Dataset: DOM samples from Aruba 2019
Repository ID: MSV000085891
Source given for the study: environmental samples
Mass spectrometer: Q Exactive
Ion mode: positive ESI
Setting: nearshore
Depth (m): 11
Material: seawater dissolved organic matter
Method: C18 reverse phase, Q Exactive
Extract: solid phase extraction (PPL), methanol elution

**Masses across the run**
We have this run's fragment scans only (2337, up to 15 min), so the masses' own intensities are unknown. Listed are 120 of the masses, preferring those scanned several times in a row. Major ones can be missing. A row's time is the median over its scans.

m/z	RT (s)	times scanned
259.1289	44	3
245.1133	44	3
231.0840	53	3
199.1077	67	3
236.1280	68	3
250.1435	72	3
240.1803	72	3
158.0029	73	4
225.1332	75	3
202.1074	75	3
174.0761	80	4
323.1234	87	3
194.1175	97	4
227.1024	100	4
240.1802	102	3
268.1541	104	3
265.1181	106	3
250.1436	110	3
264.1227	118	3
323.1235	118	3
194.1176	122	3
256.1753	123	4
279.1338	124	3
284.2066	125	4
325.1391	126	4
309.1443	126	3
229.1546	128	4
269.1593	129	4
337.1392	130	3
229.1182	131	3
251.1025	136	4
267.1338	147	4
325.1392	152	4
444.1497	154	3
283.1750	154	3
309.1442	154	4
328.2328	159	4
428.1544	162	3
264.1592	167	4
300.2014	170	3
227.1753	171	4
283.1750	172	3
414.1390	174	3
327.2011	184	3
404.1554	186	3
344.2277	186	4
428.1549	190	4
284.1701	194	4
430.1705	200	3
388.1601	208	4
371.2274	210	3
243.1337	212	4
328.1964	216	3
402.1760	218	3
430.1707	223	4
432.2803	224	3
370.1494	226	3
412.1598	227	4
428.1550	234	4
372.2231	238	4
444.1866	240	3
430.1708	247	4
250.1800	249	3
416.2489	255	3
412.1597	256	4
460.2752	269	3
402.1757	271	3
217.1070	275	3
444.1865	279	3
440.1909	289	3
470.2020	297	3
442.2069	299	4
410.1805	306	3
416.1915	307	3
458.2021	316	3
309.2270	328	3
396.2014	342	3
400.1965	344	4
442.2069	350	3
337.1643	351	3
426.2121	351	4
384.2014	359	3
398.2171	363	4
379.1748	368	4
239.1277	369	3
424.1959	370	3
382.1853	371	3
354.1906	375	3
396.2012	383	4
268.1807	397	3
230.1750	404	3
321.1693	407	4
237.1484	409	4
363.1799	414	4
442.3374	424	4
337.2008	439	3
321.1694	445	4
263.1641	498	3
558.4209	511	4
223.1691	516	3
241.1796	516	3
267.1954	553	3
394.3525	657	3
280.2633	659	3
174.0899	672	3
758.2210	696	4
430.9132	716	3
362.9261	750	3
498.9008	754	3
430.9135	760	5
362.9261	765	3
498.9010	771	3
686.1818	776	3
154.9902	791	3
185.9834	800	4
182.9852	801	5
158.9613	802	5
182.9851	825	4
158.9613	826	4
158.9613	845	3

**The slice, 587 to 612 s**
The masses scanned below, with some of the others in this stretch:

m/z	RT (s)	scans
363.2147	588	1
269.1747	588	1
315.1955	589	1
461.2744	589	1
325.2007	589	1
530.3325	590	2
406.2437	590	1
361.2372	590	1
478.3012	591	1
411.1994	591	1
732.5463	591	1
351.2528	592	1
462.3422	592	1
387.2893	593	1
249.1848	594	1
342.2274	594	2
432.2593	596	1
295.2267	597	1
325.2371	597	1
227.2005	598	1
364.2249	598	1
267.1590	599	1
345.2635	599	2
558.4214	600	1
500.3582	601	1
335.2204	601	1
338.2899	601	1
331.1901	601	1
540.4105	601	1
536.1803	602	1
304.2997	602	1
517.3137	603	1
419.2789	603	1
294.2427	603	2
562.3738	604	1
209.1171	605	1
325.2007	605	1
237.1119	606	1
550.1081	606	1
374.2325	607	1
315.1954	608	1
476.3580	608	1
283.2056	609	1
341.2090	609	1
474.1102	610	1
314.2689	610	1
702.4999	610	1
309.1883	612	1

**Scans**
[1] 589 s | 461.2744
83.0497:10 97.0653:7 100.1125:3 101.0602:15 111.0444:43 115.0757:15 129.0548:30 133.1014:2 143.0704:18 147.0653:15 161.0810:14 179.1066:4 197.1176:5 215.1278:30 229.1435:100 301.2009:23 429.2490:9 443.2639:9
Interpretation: Ion C23H41O9+, likely [M+H]+ of C23H40O9; structure open. (p = 0.94).
Assigned peaks: 83.0497 C5H7O+; 97.0653 C6H9O+; 101.0602 C5H9O2+; 111.0444 C6H7O2+; 115.0757 C6H11O2+; 129.0548 C6H9O3+; 143.0704 C7H11O3+; 147.0653 C6H11O4+; 161.0810 C7H13O4+; 179.1066 C11H15O2+; 197.1176 C11H17O3+; 215.1278 C11H19O4+; 229.1435 C12H21O4+; 301.2009 C16H29O5+; 429.2490 C22H37O8+; 443.2639 C23H39O8+

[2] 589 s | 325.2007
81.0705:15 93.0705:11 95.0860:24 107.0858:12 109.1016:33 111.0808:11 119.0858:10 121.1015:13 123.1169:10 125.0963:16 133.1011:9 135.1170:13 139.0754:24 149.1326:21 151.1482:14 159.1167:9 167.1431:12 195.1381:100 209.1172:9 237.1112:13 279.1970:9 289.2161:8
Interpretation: The ion is C18H29O5+. (p = 0.99).
Assigned peaks: 81.0705 C6H9+; 93.0705 C7H9+; 95.0860 C7H11+; 107.0858 C8H11+; 109.1016 C8H13+; 111.0808 C7H11O+; 119.0858 C9H11+; 121.1015 C9H13+; 123.1169 C9H15+; 125.0963 C8H13O+; 133.1011 C10H13+; 135.1170 C10H15+; 139.0754 C8H11O2+; 149.1326 C11H17+; 151.1482 C11H19+; 159.1167 C12H15+; 167.1431 C11H19O+; 195.1381 C12H19O2+; 209.1172 C12H17O3+

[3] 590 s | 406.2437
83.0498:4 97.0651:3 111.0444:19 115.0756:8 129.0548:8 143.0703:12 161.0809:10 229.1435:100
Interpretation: Ion C19H36NO8+, likely [M+NH4]+ of C19H32O8; structure open. (p = 0.99).
Assigned peaks: 111.0444 C6H7O2+; 115.0756 C6H11O2+; 129.0548 C6H9O3+; 143.0703 C7H11O3+; 161.0809 C7H13O4+; 229.1435 C12H21O4+
Structure candidates for C19H32O8 [M+NH4]+, most likely first: COC(=O)CCCCC(=O)OCC(C)(C)COC(=O)CCCCC(=O)OC (in silico) 12%; none of these 88%

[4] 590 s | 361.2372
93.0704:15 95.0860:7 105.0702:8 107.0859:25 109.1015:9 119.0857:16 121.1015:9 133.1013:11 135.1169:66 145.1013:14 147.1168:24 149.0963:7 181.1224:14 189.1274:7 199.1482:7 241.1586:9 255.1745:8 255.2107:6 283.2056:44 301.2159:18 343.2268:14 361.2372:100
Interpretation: The ion is C22H33O4+. (p = 1.00).
Assigned peaks: 93.0704 C7H9+; 95.0860 C7H11+; 105.0702 C8H9+; 107.0859 C8H11+; 109.1015 C8H13+; 119.0857 C9H11+; 121.1015 C9H13+; 133.1013 C10H13+; 135.1169 C10H15+; 145.1013 C11H13+; 147.1168 C11H15+; 149.0963 C10H13O+; 181.1224 C11H17O2+; 189.1274 C13H17O+; 199.1482 C15H19+; 241.1586 C17H21O+; 255.1745 C18H23O+; 255.2107 C19H27+; 283.2056 C20H27O+; 301.2159 C20H29O2+; 343.2268 C22H31O3+; 361.2372 C22H33O4+ precursor

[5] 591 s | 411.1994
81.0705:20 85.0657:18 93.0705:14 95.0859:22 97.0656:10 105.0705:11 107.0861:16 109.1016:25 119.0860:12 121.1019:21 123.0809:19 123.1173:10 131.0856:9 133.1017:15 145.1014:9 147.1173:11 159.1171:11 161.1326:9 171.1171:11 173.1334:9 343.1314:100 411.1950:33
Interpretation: Comes out with scan 3, and together they fit one molecule, C19H32O8, as [M+NH4]+ there and [M+Na]+ here. So this ion is probably C19H32NaO8+.
Assigned peaks: 81.0705 C6H9+; 85.0657 C5H9O+; 93.0705 C7H9+; 95.0859 C7H11+; 97.0656 C6H9O+; 105.0705 C8H9+; 107.0861 C8H11+; 109.1016 C8H13+; 119.0860 C9H11+; 121.1019 C9H13+; 123.0809 C8H11O+; 123.1173 C9H15+; 131.0856 C10H11+; 133.1017 C10H13+; 145.1014 C11H13+; 147.1173 C11H15+; 159.1171 C12H15+; 161.1326 C12H17+; 171.1171 C13H15+; 173.1334 C13H17+; 411.1950 C19H32NaO8+ precursor

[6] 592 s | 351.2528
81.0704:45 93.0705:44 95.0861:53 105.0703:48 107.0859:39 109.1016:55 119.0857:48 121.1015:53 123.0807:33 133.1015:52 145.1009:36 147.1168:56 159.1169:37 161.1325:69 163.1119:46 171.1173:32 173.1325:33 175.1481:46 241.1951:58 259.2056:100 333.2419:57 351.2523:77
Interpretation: The ion is C21H35O4+. (p = 1.00).
Assigned peaks: 81.0704 C6H9+; 93.0705 C7H9+; 95.0861 C7H11+; 105.0703 C8H9+; 107.0859 C8H11+; 109.1016 C8H13+; 119.0857 C9H11+; 121.1015 C9H13+; 123.0807 C8H11O+; 133.1015 C10H13+; 145.1009 C11H13+; 147.1168 C11H15+; 159.1169 C12H15+; 161.1325 C12H17+; 163.1119 C11H15O+; 171.1173 C13H15+; 173.1325 C13H17+; 175.1481 C13H19+; 241.1951 C18H25+; 259.2056 C18H27O+; 333.2419 C21H33O3+; 351.2523 C21H35O4+ precursor

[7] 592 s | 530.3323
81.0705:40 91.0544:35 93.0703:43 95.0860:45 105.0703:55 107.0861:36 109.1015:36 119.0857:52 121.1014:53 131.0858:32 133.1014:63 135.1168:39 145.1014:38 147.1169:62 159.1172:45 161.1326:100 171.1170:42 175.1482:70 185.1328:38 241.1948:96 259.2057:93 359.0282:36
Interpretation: Ion C27H48NO9+, likely [M+NH4]+ of C27H44O9; structure open. (p = 0.96).
Assigned peaks: 81.0705 C6H9+; 91.0544 C7H7+; 93.0703 C7H9+; 95.0860 C7H11+; 105.0703 C8H9+; 107.0861 C8H11+; 109.1015 C8H13+; 119.0857 C9H11+; 121.1014 C9H13+; 131.0858 C10H11+; 133.1014 C10H13+; 135.1168 C10H15+; 145.1014 C11H13+; 147.1169 C11H15+; 159.1172 C12H15+; 161.1326 C12H17+; 171.1170 C13H15+; 175.1482 C13H19+; 185.1328 C14H17+; 241.1948 C18H25+; 259.2057 C18H27O+

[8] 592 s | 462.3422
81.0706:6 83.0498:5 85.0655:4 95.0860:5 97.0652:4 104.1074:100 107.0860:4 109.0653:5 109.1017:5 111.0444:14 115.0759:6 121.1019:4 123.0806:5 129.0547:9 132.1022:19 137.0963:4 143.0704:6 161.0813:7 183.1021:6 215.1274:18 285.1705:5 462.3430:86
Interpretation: The ion is C24H48NO7+. (p = 0.91).
Assigned peaks: 81.0706 C6H9+; 83.0498 C5H7O+; 95.0860 C7H11+; 97.0652 C6H9O+; 104.1074 C5H14NO+; 107.0860 C8H11+; 109.0653 C7H9O+; 109.1017 C8H13+; 111.0444 C6H7O2+; 115.0759 C6H11O2+; 121.1019 C9H13+; 123.0806 C8H11O+; 129.0547 C6H9O3+; 132.1022 C6H14NO2+; 143.0704 C7H11O3+; 161.0813 C7H13O4+; 183.1021 C10H15O3+; 215.1274 C11H19O4+; 462.3430 C24H48NO7+ precursor

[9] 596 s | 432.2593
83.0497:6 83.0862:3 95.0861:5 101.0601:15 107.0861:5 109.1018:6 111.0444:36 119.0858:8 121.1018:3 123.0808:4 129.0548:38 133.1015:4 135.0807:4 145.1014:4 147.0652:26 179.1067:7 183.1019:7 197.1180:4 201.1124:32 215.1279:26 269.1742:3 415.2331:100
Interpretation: Ion C21H38NO8+, likely [M+NH4]+ of C21H34O8; structure open. (p = 0.96).
Assigned peaks: 83.0497 C5H7O+; 95.0861 C7H11+; 101.0601 C5H9O2+; 107.0861 C8H11+; 109.1018 C8H13+; 111.0444 C6H7O2+; 119.0858 C9H11+; 129.0548 C6H9O3+; 133.1015 C10H13+; 135.0807 C9H11O+; 147.0652 C6H11O4+; 179.1067 C11H15O2+; 183.1019 C10H15O3+; 201.1124 C10H17O4+; 215.1279 C11H19O4+; 415.2331 C21H35O8+

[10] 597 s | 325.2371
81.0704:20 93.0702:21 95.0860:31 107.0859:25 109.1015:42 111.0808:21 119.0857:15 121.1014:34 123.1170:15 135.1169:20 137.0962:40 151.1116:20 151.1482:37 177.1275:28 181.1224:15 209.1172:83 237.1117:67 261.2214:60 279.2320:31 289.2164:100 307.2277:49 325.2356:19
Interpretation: The ion is C19H33O4+. (p = 0.95).
Assigned peaks: 81.0704 C6H9+; 93.0702 C7H9+; 95.0860 C7H11+; 107.0859 C8H11+; 109.1015 C8H13+; 111.0808 C7H11O+; 119.0857 C9H11+; 121.1014 C9H13+; 123.1170 C9H15+; 135.1169 C10H15+; 137.0962 C9H13O+; 151.1116 C10H15O+; 151.1482 C11H19+; 177.1275 C12H17O+; 181.1224 C11H17O2+; 209.1172 C12H17O3+; 261.2214 C18H29O+; 279.2320 C18H31O2+; 289.2164 C19H29O2+; 307.2277 C19H31O3+; 325.2356 C19H33O4+ precursor

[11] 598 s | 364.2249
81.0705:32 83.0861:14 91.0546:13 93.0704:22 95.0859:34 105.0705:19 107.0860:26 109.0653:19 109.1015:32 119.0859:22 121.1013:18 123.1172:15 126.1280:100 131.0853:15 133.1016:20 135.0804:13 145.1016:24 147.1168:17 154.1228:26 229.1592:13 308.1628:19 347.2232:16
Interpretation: Precursor loses C4H8 to 308.1628. Fragments with one fitting formula: 154.1228 C9H16NO+, 147.1168 C11H15+, 145.1016 C11H13+, 135.0804 C9H11O+, 133.1016 C10H13+, 131.0853 C10H11+, 126.1280 C8H16N+, 123.1172 C9H15+, 121.1013 C9H13+, 119.0859 C9H11+, 109.1015 C8H13+, 109.0653 C7H9O+, 107.0860 C8H11+, 105.0705 C8H9+, 95.0859 C7H11+, 93.0704 C7H9+, 91.0546 C7H7+, 83.0861 C6H11+. Formula: undetermined. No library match.

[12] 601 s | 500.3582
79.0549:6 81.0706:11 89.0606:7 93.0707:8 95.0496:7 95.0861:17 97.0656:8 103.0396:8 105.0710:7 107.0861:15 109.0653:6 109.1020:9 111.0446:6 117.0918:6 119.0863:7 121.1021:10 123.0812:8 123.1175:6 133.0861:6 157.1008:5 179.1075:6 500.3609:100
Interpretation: Ion formula probably C27H50NO7+. (p = 0.82).
Assigned peaks: 79.0549 C6H7+; 81.0706 C6H9+; 93.0707 C7H9+; 95.0496 C6H7O+; 95.0861 C7H11+; 97.0656 C6H9O+; 103.0396 C4H7O3+; 105.0710 C8H9+; 107.0861 C8H11+; 109.0653 C7H9O+; 109.1020 C8H13+; 111.0446 C6H7O2+; 117.0918 C6H13O2+; 119.0863 C9H11+; 121.1021 C9H13+; 123.0812 C8H11O+; 123.1175 C9H15+; 157.1008 C12H13+; 179.1075 C11H15O2+; 500.3609 C27H50NO7+ precursor

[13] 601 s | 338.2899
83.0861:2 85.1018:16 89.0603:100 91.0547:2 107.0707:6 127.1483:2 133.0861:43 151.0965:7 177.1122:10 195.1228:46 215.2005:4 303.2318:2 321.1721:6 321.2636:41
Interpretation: Ion C17H40NO5+, likely [M+NH4]+ of C17H36O5; structure open. (p = 1.00). Likely class: Organooxygen compounds.
Assigned peaks: 85.1018 C6H13+; 107.0707 C4H11O3+; 151.0965 C6H15O4+; 195.1228 C8H19O5+; 321.2636 C17H37O5+
Structure candidates for C17H36O5 [M+NH4]+, most likely first: 2-[2-[2-(2-nonoxyethoxy)ethoxy]ethoxy]ethanol, CCCCCCCCCOCCOCCOCCOCCO 34%; 2-[2-[2-[2-(7-methyloctoxy)ethoxy]ethoxy]ethoxy]ethanol, CC(C)CCCCCCOCCOCCOCCOCCO 6%; none of these 60%

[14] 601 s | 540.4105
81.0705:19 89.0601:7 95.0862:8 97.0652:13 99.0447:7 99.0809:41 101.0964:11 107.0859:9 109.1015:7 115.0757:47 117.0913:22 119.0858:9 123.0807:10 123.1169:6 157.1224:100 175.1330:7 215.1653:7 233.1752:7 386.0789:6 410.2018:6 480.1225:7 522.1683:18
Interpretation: Ion C27H58NO9+, likely [M+NH4]+ of C27H54O9; structure open. (p = 0.91). Likely class: Organooxygen compounds.
Assigned peaks: 81.0705 C6H9+; 89.0601 C4H9O2+; 95.0862 C7H11+; 97.0652 C6H9O+; 99.0447 C5H7O2+; 99.0809 C6H11O+; 101.0964 C6H13O+; 107.0859 C8H11+; 109.1015 C8H13+; 115.0757 C6H11O2+; 117.0913 C6H13O2+; 119.0858 C9H11+; 123.0807 C8H11O+; 123.1169 C9H15+; 157.1224 C9H17O2+; 175.1330 C9H19O3+; 215.1653 C12H23O3+; 233.1752 C12H25O4+
Structure candidates for C27H54O9 [M+NH4]+, most likely first: C=CCOCC(C)OCC(C)OCC(C)OCC(C)OCC(C)OCC(C)OCC(C)OCC(C)O (in silico) 20%; none of these 80%

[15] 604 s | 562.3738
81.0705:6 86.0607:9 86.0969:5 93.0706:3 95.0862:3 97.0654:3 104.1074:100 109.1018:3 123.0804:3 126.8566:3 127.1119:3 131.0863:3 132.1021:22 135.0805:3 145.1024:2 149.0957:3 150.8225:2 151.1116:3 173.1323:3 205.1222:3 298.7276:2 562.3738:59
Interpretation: Tentatively LDGCC 22:6, CCC=CCC=CCC=CCC=CCC=CCC=CCCC(=O)OCC(O)COC(OCC[N+](C)(C)C)C(=O)[O-] or a related isomer (C32H51NO7, [M+H]+). (p = 0.64).
Assigned peaks: 81.0705 C6H9+; 86.0607 C4H8NO+; 86.0969 C5H12N+; 104.1074 C5H14NO+; 132.1021 C6H14NO2+; 562.3738 C32H52NO7+ precursor

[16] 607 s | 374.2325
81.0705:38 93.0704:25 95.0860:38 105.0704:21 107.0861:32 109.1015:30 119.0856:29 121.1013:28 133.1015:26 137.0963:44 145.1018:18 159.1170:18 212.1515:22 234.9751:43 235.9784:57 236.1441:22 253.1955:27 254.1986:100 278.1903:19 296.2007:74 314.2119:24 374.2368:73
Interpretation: Precursor loses C2H4O2 to 314.2119. Fragments with one fitting formula: 159.1170 C12H15+, 145.1018 C11H13+, 137.0963 C9H13O+, 133.1015 C10H13+, 121.1013 C9H13+, 119.0856 C9H11+, 109.1015 C8H13+, 107.0861 C8H11+, 105.0704 C8H9+, 95.0860 C7H11+, 93.0704 C7H9+. Formula: undetermined. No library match.

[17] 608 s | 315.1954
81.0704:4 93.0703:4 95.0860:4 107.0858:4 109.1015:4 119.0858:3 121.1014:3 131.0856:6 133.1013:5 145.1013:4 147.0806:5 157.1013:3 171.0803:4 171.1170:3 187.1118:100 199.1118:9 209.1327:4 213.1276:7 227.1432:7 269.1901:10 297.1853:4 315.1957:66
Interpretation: Tentative: 1,4a-dimethyl-9-oxo-7-propan-2-yl-3,4,10,10a-tetrahydro-2H-phenanthrene-1-carboxylic acid (C20H26O3, [M+H]+), C1C(=O)c2cc(C(C)C)ccc2C2(C)CCCC(C)(C(=O)O)C12, or a close isomer. Compound class: Lipids and lipid-like molecules / Prenol lipids.
Assigned peaks: 81.0704 C6H9+; 107.0858 C8H11+; 109.1015 C8H13+; 131.0856 C10H11+; 133.1013 C10H13+; 147.0806 C10H11O+; 171.0803 C12H11O+; 171.1170 C13H15+; 187.1118 C13H15O+; 199.1118 C14H15O+; 209.1327 C16H17+; 213.1276 C15H17O+; 227.1432 C16H19O+; 269.1901 C19H25O+; 315.1957 C20H27O3+ precursor

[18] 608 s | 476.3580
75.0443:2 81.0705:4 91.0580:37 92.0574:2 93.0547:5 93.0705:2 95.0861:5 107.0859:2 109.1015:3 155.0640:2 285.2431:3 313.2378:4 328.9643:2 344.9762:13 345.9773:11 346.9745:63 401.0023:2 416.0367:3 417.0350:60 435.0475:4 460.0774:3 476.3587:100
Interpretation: Fragments with one fitting formula: 109.1015 C8H13+, 95.0861 C7H11+, 93.0547 C3H9O3+, 81.0705 C6H9+. Formula: undetermined. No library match.

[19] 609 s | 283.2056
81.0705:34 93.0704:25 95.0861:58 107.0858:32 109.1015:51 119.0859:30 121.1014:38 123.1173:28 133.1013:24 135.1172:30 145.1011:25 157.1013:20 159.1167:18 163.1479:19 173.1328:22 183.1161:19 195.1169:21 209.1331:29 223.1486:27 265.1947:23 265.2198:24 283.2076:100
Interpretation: The ion is C20H27O+. (p = 1.00).
Assigned peaks: 81.0705 C6H9+; 93.0704 C7H9+; 95.0861 C7H11+; 107.0858 C8H11+; 109.1015 C8H13+; 119.0859 C9H11+; 121.1014 C9H13+; 123.1173 C9H15+; 133.1013 C10H13+; 135.1172 C10H15+; 145.1011 C11H13+; 157.1013 C12H13+; 159.1167 C12H15+; 163.1479 C12H19+; 173.1328 C13H17+; 183.1161 C14H15+; 195.1169 C15H15+; 209.1331 C16H17+; 223.1486 C17H19+; 265.1947 C20H25+; 283.2076 C20H27O+ precursor

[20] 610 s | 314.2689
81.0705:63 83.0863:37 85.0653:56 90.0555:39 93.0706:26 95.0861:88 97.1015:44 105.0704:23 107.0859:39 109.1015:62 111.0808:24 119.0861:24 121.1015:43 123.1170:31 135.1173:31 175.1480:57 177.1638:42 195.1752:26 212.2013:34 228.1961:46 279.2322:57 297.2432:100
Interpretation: The ion is C18H36NO3+. (p = 1.00).
Assigned peaks: 81.0705 C6H9+; 83.0863 C6H11+; 85.0653 C5H9O+; 93.0706 C7H9+; 95.0861 C7H11+; 97.1015 C7H13+; 105.0704 C8H9+; 107.0859 C8H11+; 109.1015 C8H13+; 111.0808 C7H11O+; 119.0861 C9H11+; 121.1015 C9H13+; 123.1170 C9H15+; 135.1173 C10H15+; 195.1752 C13H23O+; 212.2013 C13H26NO+; 228.1961 C13H26NO2+; 279.2322 C18H31O2+; 297.2432 C18H33O3+

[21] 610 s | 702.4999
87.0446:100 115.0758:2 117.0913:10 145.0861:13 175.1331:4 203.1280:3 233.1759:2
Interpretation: Tentative formulas, best first: C34H72NO13+, score 0.62. Top candidate: [M+NH4]+ of C34H68O13. Under C34H72NO13+: assigned ions: 145.0861 C7H13O3+, 117.0913 C6H13O2+, 87.0446 C4H7O2+. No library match.

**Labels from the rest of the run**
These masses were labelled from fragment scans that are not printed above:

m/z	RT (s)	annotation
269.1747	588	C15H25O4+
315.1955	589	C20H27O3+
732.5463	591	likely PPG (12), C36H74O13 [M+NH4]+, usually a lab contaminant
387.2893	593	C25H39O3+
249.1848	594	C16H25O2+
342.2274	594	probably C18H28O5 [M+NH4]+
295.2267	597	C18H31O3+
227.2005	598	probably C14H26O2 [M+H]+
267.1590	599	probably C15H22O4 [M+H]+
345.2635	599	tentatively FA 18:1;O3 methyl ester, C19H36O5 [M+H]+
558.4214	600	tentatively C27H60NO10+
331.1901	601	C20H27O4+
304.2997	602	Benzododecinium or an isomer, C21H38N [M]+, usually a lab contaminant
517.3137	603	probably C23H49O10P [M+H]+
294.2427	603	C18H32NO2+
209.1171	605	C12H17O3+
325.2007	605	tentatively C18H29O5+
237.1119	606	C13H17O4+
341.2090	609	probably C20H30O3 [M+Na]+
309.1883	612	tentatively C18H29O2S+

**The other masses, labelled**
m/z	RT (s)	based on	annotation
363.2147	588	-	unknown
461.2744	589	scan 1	probably C23H40O9 [M+H]+
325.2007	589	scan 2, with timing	probably [M+H]+ of the molecule that gives 342.2274 (C18H28O5)
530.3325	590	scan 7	probably C27H44O9 [M+NH4]+
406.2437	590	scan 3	probably C19H32O8 [M+NH4]+
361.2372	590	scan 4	C22H33O4+
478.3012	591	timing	probably [M+NH4]+ of the molecule that gives 461.2744 (C23H40O9)
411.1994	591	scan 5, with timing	probably [M+Na]+ of the molecule that gives 406.2437 (C19H32O8)
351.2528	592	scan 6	C21H35O4+
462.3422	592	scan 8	C24H48NO7+
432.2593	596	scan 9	probably C21H34O8 [M+NH4]+
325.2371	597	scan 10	C19H33O4+
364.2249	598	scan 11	unknown
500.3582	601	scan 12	tentatively C27H50NO7+
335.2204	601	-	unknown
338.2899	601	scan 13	probably C17H36O5 [M+NH4]+
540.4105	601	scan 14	probably C27H54O9 [M+NH4]+
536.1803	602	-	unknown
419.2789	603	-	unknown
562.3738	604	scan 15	tentatively LDGCC 22:6 or an isomer, C32H51NO7 [M+H]+
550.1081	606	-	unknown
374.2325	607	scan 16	unknown
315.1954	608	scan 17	tentatively 1,4a-dimethyl-9-oxo-7-propan-2-yl-3,4,10,10a-tetrahydro-2H-phenanthrene-1-carboxylic acid or an isomer, C20H26O3 [M+H]+
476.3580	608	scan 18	unknown
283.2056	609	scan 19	C20H27O+
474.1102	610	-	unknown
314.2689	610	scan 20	C18H36NO3+
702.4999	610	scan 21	unknown

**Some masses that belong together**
- At 589 s, 2 masses probably come from one molecule, C23H40O9: 461.2744 [M+H]+ and 478.3012 [M+NH4]+.
- At 590 s, 2 masses probably come from one molecule, C19H32O8: 406.2437 [M+NH4]+ and 411.1994 [M+Na]+.
- At 594 s, 2 masses probably come from one molecule, C18H28O5: 342.2274 [M+NH4]+ and 325.2007 [M+H]+.